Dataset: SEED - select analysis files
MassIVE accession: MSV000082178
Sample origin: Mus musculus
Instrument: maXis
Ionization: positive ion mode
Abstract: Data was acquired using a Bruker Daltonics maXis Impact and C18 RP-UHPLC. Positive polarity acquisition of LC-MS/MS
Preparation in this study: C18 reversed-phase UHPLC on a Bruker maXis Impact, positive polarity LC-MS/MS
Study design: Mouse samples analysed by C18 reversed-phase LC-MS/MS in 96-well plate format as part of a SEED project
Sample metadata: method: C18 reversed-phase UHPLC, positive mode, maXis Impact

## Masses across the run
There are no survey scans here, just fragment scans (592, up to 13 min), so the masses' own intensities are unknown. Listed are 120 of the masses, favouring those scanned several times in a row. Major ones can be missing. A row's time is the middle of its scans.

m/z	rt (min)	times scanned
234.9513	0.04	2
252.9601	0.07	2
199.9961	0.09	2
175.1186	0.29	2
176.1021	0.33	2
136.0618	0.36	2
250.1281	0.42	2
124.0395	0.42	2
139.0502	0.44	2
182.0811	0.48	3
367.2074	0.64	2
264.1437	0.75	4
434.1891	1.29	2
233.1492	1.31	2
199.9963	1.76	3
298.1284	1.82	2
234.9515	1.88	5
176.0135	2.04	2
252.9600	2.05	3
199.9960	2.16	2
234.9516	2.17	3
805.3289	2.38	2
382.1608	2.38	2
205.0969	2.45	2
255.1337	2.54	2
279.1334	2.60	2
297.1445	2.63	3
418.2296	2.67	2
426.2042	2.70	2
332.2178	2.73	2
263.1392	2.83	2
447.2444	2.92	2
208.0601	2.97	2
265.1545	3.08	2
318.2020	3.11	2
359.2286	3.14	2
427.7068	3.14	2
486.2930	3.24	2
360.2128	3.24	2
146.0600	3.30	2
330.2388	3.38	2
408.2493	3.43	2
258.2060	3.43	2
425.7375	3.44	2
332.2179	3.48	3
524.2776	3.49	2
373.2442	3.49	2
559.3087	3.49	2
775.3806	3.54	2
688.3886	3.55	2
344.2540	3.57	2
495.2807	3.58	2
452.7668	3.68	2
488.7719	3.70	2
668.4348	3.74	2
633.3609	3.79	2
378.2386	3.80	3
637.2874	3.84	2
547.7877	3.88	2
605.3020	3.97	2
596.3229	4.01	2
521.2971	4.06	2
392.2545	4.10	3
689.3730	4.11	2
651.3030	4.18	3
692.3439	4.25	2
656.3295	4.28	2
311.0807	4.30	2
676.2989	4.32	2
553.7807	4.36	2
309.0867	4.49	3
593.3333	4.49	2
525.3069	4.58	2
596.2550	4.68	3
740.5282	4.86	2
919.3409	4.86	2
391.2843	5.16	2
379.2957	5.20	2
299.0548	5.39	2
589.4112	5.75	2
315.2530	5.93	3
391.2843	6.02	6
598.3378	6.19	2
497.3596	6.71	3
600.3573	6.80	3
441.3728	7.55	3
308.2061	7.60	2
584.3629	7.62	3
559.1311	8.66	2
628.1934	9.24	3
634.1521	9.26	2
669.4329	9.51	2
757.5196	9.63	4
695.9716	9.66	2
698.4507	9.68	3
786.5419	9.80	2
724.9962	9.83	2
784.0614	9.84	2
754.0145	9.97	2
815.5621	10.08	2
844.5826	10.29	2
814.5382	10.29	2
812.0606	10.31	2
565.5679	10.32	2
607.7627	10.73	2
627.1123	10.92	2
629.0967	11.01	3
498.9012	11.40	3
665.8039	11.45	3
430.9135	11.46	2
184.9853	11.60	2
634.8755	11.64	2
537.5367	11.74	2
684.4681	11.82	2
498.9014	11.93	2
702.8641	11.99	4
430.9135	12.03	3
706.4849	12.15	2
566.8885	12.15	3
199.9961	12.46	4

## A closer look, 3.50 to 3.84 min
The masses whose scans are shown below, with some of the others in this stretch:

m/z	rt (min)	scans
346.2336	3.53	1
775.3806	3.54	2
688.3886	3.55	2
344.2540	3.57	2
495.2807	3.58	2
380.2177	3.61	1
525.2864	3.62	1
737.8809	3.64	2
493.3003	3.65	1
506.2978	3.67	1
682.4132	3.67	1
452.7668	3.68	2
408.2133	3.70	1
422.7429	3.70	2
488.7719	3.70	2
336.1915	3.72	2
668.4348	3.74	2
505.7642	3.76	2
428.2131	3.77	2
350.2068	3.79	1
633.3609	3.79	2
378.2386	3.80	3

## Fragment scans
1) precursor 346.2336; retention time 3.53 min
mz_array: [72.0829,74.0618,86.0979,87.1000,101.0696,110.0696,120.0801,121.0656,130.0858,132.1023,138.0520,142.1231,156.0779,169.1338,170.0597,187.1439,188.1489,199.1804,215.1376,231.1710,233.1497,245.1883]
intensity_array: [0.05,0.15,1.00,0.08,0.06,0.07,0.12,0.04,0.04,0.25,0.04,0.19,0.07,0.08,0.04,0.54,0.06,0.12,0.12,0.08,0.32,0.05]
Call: Ion formula C16H32N3O5+; adduct and structure open. (p = 1.00). Class: Polypeptides.
Annotated peaks: m/z 121.0656 C8H9O+; m/z 130.0858 C6H12NO2+; m/z 132.1023 C6H14NO2+; m/z 142.1231 C8H16NO+; m/z 169.1338 C9H17N2O+ loss of C7H15NO4; m/z 170.0597 C11H8NO+; m/z 187.1439 C9H19N2O2+ loss of C7H13NO3; m/z 199.1804 C11H23N2O+ loss of C5H9NO4; m/z 231.1710 C11H23N2O3+ loss of C5H9NO2; m/z 233.1497 C10H21N2O4+ loss of C6H11NO

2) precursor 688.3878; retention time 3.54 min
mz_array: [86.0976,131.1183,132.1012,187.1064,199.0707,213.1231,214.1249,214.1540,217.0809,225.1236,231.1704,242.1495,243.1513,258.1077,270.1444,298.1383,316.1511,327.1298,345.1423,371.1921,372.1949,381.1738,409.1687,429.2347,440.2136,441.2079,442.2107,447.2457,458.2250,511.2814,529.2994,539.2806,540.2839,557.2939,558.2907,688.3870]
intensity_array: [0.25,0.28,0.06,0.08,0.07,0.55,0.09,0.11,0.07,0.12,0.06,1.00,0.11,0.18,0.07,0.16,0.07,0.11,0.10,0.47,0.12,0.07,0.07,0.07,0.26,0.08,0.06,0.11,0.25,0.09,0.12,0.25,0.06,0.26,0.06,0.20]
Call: Likely formula C30H53N7O11 ([M+H]+, ion C30H54N7O11+). (p = 0.95).
Annotated peaks: m/z 131.1183 C6H15N2O+; m/z 132.1012 C6H14NO2+; m/z 199.0707 C8H11N2O4+; m/z 213.1231 C10H17N2O3+; m/z 225.1236 C11H17N2O3+; m/z 231.1704 C11H23N2O3+; m/z 242.1495 C11H20N3O3+; m/z 258.1077 C10H16N3O5+; m/z 270.1444 C12H20N3O4+; m/z 298.1383 C11H18N6O4+•; m/z 381.1738 C12H25N6O8+; m/z 409.1687 C13H25N6O9+; m/z 447.2457 C19H35N4O8+; m/z 458.2250 C19H32N5O8+; m/z 539.2806 C24H39N6O8+ loss of C6H15NO3; m/z 688.3870 precursor

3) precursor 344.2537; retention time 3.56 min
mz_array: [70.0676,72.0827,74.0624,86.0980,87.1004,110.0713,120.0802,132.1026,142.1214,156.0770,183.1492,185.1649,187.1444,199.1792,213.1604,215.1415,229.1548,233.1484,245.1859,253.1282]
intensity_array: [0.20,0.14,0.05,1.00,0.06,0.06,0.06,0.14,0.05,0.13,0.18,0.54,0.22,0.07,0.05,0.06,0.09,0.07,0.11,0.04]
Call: Likely formula C17H33N3O4 ([M+H]+, ion C17H34N3O4+). Some main peaks are unassigned, so the spectrum may be mixed.

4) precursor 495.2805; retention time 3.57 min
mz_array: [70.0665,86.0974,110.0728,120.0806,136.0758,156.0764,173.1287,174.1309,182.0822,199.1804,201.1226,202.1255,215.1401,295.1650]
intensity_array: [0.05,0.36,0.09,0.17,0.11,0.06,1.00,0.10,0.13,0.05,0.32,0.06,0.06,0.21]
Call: Likely formula C24H38N4O7 ([M+H]+, ion C24H39N4O7+). (p = 0.96). Class: Polypeptides.
Annotated peaks: m/z 136.0758 C8H10NO+; m/z 156.0764 C6H10N3O2+; m/z 173.1287 C8H17N2O2+; m/z 199.1804 C11H23N2O+; m/z 201.1226 C9H17N2O3+; m/z 295.1650 C15H23N2O4+

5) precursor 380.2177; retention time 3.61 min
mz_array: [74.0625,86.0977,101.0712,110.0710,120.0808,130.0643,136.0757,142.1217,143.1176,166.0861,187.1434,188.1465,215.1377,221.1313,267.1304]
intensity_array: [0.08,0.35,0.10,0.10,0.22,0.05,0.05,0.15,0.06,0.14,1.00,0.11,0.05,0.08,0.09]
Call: Tentatively Thr-Ile-Phe, CCC(C)C(NC(=O)C(N)C(C)O)C(=O)NC(Cc1ccccc1)C(=O)O or a related isomer (C19H29N3O5, [M+H]+). (p = 0.52). Class: Polypeptides. A better scan would help confirm this.
Possible structures for C19H29N3O5 [M+H]+ (probability): Thr-Ile-Phe, CCC(C)C(NC(=O)C(N)C(C)O)C(=O)NC(Cc1ccccc1)C(=O)O 7%; Ile-Thr-Phe, CCC(C)C(N)C(=O)NC(C(=O)NC(Cc1ccccc1)C(=O)O)C(C)O 4%; Leu-Thr-Phe, CC(C)CC(N)C(=O)NC(C(=O)NC(Cc1ccccc1)C(=O)O)C(C)O 4%; Thr-Leu-Phe, CC(C)CC(NC(=O)C(N)C(C)O)C(=O)NC(Cc1ccccc1)C(=O)O 3%; other 82%
Annotated peaks: m/z 101.0712 C4H9N2O+; m/z 110.0710 C5H8N3+; m/z 130.0643 C9H8N+; m/z 136.0757 C8H10NO+; m/z 142.1217 C8H16NO+; m/z 143.1176 C7H15N2O+; m/z 166.0861 C9H12NO2+; m/z 187.1434 C9H19N2O2+ loss of C10H11NO3

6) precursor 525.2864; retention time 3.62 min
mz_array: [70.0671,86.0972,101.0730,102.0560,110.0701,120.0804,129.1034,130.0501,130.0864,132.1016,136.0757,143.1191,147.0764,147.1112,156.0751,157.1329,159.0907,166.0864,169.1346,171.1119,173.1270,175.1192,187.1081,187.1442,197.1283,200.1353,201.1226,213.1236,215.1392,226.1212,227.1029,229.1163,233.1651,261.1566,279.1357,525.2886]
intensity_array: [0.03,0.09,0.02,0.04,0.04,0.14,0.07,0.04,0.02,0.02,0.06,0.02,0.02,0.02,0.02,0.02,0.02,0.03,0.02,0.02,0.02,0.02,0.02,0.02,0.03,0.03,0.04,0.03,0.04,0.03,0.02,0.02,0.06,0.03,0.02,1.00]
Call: Small ions: 166.0864 C9H12NO2+, 147.0764 C5H11N2O3+, 136.0757 C8H10NO+, 132.1016 C6H14NO2+, 130.0864 C6H12NO2+, 130.0501 C5H8NO3+. Often a marker: 136.0757 (tyrosine immonium); isomers are possible. No formula scored well. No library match.

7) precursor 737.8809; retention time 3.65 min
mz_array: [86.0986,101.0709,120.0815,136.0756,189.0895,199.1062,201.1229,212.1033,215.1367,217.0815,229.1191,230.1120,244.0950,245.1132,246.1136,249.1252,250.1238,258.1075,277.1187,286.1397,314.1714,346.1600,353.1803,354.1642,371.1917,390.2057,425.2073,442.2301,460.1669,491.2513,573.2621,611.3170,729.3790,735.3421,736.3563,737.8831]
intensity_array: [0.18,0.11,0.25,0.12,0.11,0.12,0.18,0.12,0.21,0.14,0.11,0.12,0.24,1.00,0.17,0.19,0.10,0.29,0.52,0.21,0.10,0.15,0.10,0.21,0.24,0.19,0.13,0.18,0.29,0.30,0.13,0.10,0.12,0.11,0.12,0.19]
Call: Small ions: 136.0756 C8H10NO+, 101.0709 C4H9N2O+. No formula scored well. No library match.

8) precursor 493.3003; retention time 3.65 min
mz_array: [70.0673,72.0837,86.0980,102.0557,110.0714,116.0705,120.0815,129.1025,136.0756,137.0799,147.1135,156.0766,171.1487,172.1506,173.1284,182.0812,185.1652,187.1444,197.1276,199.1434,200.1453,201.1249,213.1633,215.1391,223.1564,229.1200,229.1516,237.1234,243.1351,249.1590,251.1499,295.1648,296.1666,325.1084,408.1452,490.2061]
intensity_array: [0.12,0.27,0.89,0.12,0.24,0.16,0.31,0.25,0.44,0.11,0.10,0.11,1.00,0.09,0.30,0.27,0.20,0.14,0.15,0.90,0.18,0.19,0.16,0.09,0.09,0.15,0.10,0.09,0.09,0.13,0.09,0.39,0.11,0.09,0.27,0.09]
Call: Likely formula C25H40N4O6 ([M+H]+, ion C25H41N4O6+). (p = 0.91). Class: Polypeptides.
Possible structures for C25H40N4O6 [M+H]+ (probability): CCC(C)C(NC(=O)C(NC(=O)C(N)C(C)C)C(C)C)C(=O)NC(Cc1ccc(O)cc1)C(=O)O (in silico) 13%; CC(C)CC(NC(=O)C(NC(=O)C(N)C(C)C)C(C)C)C(=O)NC(Cc1ccc(O)cc1)C(=O)O (in silico) 4%; other 83%
Annotated peaks: m/z 102.0557 C4H8NO2+; m/z 110.0714 C5H8N3+; m/z 116.0705 C5H10NO2+; m/z 129.1025 C6H13N2O+; m/z 136.0756 C8H10NO+; m/z 147.1135 C6H15N2O2+; m/z 156.0766 C6H10N3O2+; m/z 171.1487 C9H19N2O+; m/z 173.1284 C8H17N2O2+; m/z 182.0812 C9H12NO3+; m/z 185.1652 C10H21N2O+; m/z 187.1444 C9H19N2O2+; m/z 197.1276 C10H17N2O2+; m/z 199.1434 C10H19N2O2+; m/z 213.1633 C16H21+; m/z 215.1391 C10H19N2O3+; m/z 229.1200 C13H15N3O+•; m/z 237.1234 C12H17N2O3+; m/z 249.1590 C14H21N2O2+; m/z 251.1499 C12H19N4O2+; m/z 295.1648 C15H23N2O4+ loss of C10H18N2O2

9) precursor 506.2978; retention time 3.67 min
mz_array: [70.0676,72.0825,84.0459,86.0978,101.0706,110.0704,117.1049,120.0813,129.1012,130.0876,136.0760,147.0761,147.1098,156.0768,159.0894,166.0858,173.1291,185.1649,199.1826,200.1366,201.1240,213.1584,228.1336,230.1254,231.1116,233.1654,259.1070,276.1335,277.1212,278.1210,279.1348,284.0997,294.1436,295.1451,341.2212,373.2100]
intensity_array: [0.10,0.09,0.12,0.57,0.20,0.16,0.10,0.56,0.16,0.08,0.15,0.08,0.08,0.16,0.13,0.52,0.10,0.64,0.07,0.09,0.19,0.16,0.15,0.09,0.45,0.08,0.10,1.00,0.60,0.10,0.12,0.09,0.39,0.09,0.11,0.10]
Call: Likely formula C25H39N5O6 ([M+H]+, ion C25H40N5O6+). (p = 0.97). Class: Polypeptides.
Possible structures for C25H39N5O6 [M+H]+ (probability): CCC(C)C(N)C(=O)NC(C(=O)NC(CCC(N)=O)C(=O)NC(Cc1ccccc1)C(=O)O)C(C)C (in silico) 8%; CC(C)CC(N)C(=O)NC(C(=O)NC(CCC(N)=O)C(=O)NC(Cc1ccccc1)C(=O)O)C(C)C (in silico) 6%; other 86%
Annotated peaks: m/z 101.0706 C4H9N2O+; m/z 110.0704 C5H8N3+; m/z 136.0760 C8H10NO+; m/z 147.0761 C5H11N2O3+; m/z 156.0768 C6H10N3O2+; m/z 166.0858 C9H12NO2+; m/z 173.1291 C8H17N2O2+; m/z 185.1649 C10H21N2O+; m/z 201.1240 C9H17N2O3+; m/z 228.1336 C10H18N3O3+; m/z 230.1254 C8H16N5O3+; m/z 231.1116 C11H13N5O+•; m/z 233.1654 C14H21N2O+; m/z 259.1070 C14H15N2O3+; m/z 276.1335 C14H18N3O3+; m/z 279.1348 C14H19N2O4+; m/z 284.0997 C10H14N5O5+; m/z 294.1436 C14H20N3O4+; m/z 373.2100 C19H27N5O3+•

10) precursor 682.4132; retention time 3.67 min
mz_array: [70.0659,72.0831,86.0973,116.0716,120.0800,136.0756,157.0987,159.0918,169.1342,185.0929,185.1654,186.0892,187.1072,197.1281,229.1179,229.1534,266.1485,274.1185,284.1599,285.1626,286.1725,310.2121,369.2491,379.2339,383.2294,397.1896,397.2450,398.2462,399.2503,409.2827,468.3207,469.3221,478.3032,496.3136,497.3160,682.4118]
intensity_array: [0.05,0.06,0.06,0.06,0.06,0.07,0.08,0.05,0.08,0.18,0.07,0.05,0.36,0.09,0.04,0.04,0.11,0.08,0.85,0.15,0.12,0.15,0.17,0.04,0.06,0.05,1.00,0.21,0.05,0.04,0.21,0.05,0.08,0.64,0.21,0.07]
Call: Likely formula C32H55N7O9 ([M+H]+, ion C32H56N7O9+). (p = 0.97). Class: Polypeptides.
Annotated peaks: m/z 70.0659 C4H8N+; m/z 86.0973 C5H12N+; m/z 136.0756 C8H10NO+; m/z 159.0918 C10H11N2+; m/z 169.1342 C9H17N2O+; m/z 185.0929 C8H13N2O3+; m/z 185.1654 C10H21N2O+; m/z 187.1072 C8H15N2O3+; m/z 197.1281 C10H17N2O2+; m/z 229.1179 C10H17N2O4+; m/z 266.1485 C11H18N6O2+•; m/z 274.1185 C14H16N3O3+; m/z 284.1599 C13H22N3O4+; m/z 286.1725 C8H24N5O6+; m/z 310.2121 C16H28N3O3+; m/z 383.2294 C18H31N4O5+; m/z 397.2450 C19H33N4O5+; m/z 478.3032 C24H40N5O5+; m/z 496.3136 C24H42N5O6+ loss of C8H14N2O3; m/z 682.4118 precursor

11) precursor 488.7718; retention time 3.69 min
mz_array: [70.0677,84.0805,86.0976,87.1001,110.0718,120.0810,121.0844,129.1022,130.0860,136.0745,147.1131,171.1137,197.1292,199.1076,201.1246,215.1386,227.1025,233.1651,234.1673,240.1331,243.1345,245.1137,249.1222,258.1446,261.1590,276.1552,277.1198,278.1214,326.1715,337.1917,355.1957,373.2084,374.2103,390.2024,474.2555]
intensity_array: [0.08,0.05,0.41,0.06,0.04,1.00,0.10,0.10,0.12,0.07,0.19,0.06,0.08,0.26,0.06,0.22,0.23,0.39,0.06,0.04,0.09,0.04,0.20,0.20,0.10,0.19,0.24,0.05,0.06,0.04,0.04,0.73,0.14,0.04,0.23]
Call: Small ions: 147.1131 C6H15N2O2+, 130.0860 C6H12NO2+, 129.1022 C6H13N2O+, 84.0805 C5H10N+. No formula scored well. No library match.

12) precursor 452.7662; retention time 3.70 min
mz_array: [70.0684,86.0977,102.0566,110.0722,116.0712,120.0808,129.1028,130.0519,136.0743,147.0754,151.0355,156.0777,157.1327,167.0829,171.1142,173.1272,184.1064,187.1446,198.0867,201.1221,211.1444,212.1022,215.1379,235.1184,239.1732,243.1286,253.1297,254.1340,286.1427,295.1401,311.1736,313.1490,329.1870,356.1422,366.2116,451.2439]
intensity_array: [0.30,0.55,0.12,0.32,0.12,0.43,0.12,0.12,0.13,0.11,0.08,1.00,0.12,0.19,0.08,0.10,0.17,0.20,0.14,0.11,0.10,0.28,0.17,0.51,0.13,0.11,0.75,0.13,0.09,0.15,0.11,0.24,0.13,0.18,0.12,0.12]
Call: Small ions: 129.1028 C6H13N2O+, 116.0712 C5H10NO2+. No formula scored well. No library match.

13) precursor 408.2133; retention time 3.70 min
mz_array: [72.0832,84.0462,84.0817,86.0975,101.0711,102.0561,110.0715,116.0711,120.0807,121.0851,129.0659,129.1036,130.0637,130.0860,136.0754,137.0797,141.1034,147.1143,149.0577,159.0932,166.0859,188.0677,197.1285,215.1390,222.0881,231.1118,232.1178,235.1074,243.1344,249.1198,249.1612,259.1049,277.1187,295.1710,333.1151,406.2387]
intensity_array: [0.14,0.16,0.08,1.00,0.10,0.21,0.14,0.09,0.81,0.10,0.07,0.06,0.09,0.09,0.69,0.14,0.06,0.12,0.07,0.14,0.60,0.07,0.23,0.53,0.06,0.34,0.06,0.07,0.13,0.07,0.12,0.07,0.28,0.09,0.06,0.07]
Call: Ion formula C20H30N3O6+; adduct and structure open. (p = 0.99). Class: Polypeptides.
Annotated peaks: m/z 84.0817 C5H10N+; m/z 101.0711 C4H9N2O+; m/z 110.0715 C5H8N3+; m/z 116.0711 C5H10NO2+; m/z 129.0659 C5H9N2O2+; m/z 130.0860 C6H12NO2+; m/z 136.0754 C8H10NO+; m/z 166.0859 C9H12NO2+; m/z 197.1285 C10H17N2O2+; m/z 215.1390 C10H19N2O3+ loss of C10H11NO3; m/z 222.0881 C10H12N3O3+ loss of C10H18O3; m/z 231.1118 C13H15N2O2+ loss of C7H15NO4; m/z 235.1074 C12H15N2O3+ loss of C8H15NO3; m/z 243.1344 C11H19N2O4+ loss of C9H11NO2; m/z 277.1187 C14H17N2O4+ loss of C6H13NO2

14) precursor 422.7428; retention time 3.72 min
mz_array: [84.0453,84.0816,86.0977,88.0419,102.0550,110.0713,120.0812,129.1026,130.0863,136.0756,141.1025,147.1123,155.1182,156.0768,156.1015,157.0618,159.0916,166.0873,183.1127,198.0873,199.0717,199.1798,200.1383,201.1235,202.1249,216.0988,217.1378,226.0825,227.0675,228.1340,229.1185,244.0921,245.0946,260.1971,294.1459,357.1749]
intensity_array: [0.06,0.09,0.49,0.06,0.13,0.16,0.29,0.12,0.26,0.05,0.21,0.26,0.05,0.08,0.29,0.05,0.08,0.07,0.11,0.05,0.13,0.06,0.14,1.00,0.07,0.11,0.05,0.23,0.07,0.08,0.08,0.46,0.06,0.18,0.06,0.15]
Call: Small ions: 159.0916 C10H11N2+, 156.0768 C6H10N3O2+, 147.1123 C6H15N2O2+, 141.1025 C7H13N2O+, 130.0863 C6H12NO2+, 129.1026 C6H13N2O+, 110.0713 C5H8N3+, 102.0550 C4H8NO2+. Often a marker: 110.0713 (histidine immonium); isomers are possible. No formula scored well. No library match.

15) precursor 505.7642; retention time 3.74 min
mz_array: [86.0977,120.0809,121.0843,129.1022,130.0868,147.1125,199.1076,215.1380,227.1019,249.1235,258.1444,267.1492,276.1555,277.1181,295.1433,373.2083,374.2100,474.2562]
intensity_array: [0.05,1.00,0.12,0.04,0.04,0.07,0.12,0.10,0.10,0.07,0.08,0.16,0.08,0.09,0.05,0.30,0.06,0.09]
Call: Small ions: 147.1125 C6H15N2O2+. No formula scored well. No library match.

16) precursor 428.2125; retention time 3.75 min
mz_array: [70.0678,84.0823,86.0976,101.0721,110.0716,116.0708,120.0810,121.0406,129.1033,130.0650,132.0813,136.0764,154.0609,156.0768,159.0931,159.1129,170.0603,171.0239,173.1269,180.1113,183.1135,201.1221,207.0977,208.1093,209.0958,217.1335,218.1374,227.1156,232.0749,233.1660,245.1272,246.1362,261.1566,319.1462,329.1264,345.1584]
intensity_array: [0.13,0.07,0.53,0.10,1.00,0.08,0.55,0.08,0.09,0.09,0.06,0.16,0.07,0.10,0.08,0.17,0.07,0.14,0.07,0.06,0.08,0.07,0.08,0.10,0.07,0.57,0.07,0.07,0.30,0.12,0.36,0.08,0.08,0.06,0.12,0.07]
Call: Small ions: 159.1129 C7H15N2O2+, 156.0768 C6H10N3O2+, 154.0609 C6H8N3O2+, 132.0813 C9H10N+, 130.0650 C9H8N+, 116.0708 C5H10NO2+, 110.0716 C5H8N3+. Often a marker: 110.0716 (histidine immonium); isomers are possible. No formula scored well. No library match.

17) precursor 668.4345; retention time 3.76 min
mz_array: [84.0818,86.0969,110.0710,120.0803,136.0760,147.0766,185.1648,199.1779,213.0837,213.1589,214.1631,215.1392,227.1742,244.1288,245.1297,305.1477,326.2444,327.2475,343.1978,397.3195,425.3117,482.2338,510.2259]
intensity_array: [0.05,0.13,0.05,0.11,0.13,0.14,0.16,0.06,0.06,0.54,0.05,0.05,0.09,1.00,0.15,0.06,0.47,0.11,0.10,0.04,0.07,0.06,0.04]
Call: Likely formula C32H57N7O8 ([M+H]+, ion C32H58N7O8+). (p = 0.89).
Annotated peaks: m/z 86.0969 C5H12N+; m/z 110.0710 C5H8N3+; m/z 136.0760 C8H10NO+; m/z 147.0766 C5H11N2O3+; m/z 185.1648 C10H21N2O+; m/z 213.0837 C4H13N4O6+; m/z 213.1589 C11H21N2O2+; m/z 215.1392 C10H19N2O3+; m/z 244.1288 C10H18N3O4+; m/z 326.2444 C17H32N3O3+; m/z 343.1978 C15H27N4O5+; m/z 482.2338 C20H32N7O7+ loss of C12H26O

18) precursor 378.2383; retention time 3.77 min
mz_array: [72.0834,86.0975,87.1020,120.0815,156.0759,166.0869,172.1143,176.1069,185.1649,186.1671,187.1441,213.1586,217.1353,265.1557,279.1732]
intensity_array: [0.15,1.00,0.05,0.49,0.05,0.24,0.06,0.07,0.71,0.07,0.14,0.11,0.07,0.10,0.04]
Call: Ion formula C20H32N3O4+; adduct and structure open. (p = 1.00). Class: Polypeptides.
Annotated peaks: m/z 156.0759 C6H10N3O2+; m/z 166.0869 C9H12NO2+; m/z 176.1069 C11H14NO+; m/z 185.1649 C10H21N2O+ loss of C10H11NO3; m/z 187.1441 C9H19N2O2+ loss of C11H13NO2

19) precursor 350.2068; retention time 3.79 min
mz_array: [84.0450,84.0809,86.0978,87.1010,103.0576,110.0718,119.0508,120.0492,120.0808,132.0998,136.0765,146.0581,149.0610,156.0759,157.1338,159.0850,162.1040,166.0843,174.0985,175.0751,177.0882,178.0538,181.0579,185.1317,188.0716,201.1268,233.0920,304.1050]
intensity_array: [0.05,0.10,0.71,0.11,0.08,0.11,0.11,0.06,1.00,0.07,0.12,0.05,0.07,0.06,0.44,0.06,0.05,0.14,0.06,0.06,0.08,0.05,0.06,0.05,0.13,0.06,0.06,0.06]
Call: Tentatively Ala-Phe-Ile, CCC(C)C(NC(=O)C(Cc1ccccc1)NC(=O)C(C)N)C(=O)O or a related isomer (C18H27N3O4, [M+H]+). A better scan would help confirm this. (p = 0.50).
Annotated peaks: m/z 84.0450 C4H6NO+; m/z 84.0809 C5H10N+; m/z 110.0718 C5H8N3+; m/z 136.0765 C8H10NO+; m/z 156.0759 C6H10N3O2+ loss of C12H18O2; m/z 157.1338 C8H17N2O+ loss of C10H11NO3; m/z 175.0751 C11H11O2+ loss of C7H17N3O2; m/z 185.1317 C14H17+ loss of C4H11N3O4; m/z 201.1268 C14H17O+ loss of C4H11N3O3; m/z 233.0920 C12H13N2O3+ loss of C6H15NO

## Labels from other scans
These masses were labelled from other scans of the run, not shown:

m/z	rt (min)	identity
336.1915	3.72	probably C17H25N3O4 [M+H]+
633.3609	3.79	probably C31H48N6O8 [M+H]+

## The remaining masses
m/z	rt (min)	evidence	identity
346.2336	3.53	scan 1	C16H32N3O5+
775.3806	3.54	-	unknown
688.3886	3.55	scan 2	probably C30H53N7O11 [M+H]+
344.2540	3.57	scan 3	probably C17H33N3O4 [M+H]+ (the spectrum may be mixed)
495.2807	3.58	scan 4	probably C24H38N4O7 [M+H]+
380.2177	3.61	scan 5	tentatively Thr-Ile-Phe or an isomer, C19H29N3O5 [M+H]+
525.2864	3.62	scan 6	unknown
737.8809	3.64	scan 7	unknown
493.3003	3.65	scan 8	probably C25H40N4O6 [M+H]+
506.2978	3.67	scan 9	probably C25H39N5O6 [M+H]+
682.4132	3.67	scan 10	probably C32H55N7O9 [M+H]+
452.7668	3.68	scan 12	unknown
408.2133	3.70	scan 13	C20H30N3O6+
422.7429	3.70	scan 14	unknown
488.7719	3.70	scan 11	unknown
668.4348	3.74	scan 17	probably C32H57N7O8 [M+H]+
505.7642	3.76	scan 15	unknown
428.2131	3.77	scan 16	unknown
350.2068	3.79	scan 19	tentatively Ala-Phe-Ile or an isomer, C18H27N3O4 [M+H]+
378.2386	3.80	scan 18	C20H32N3O4+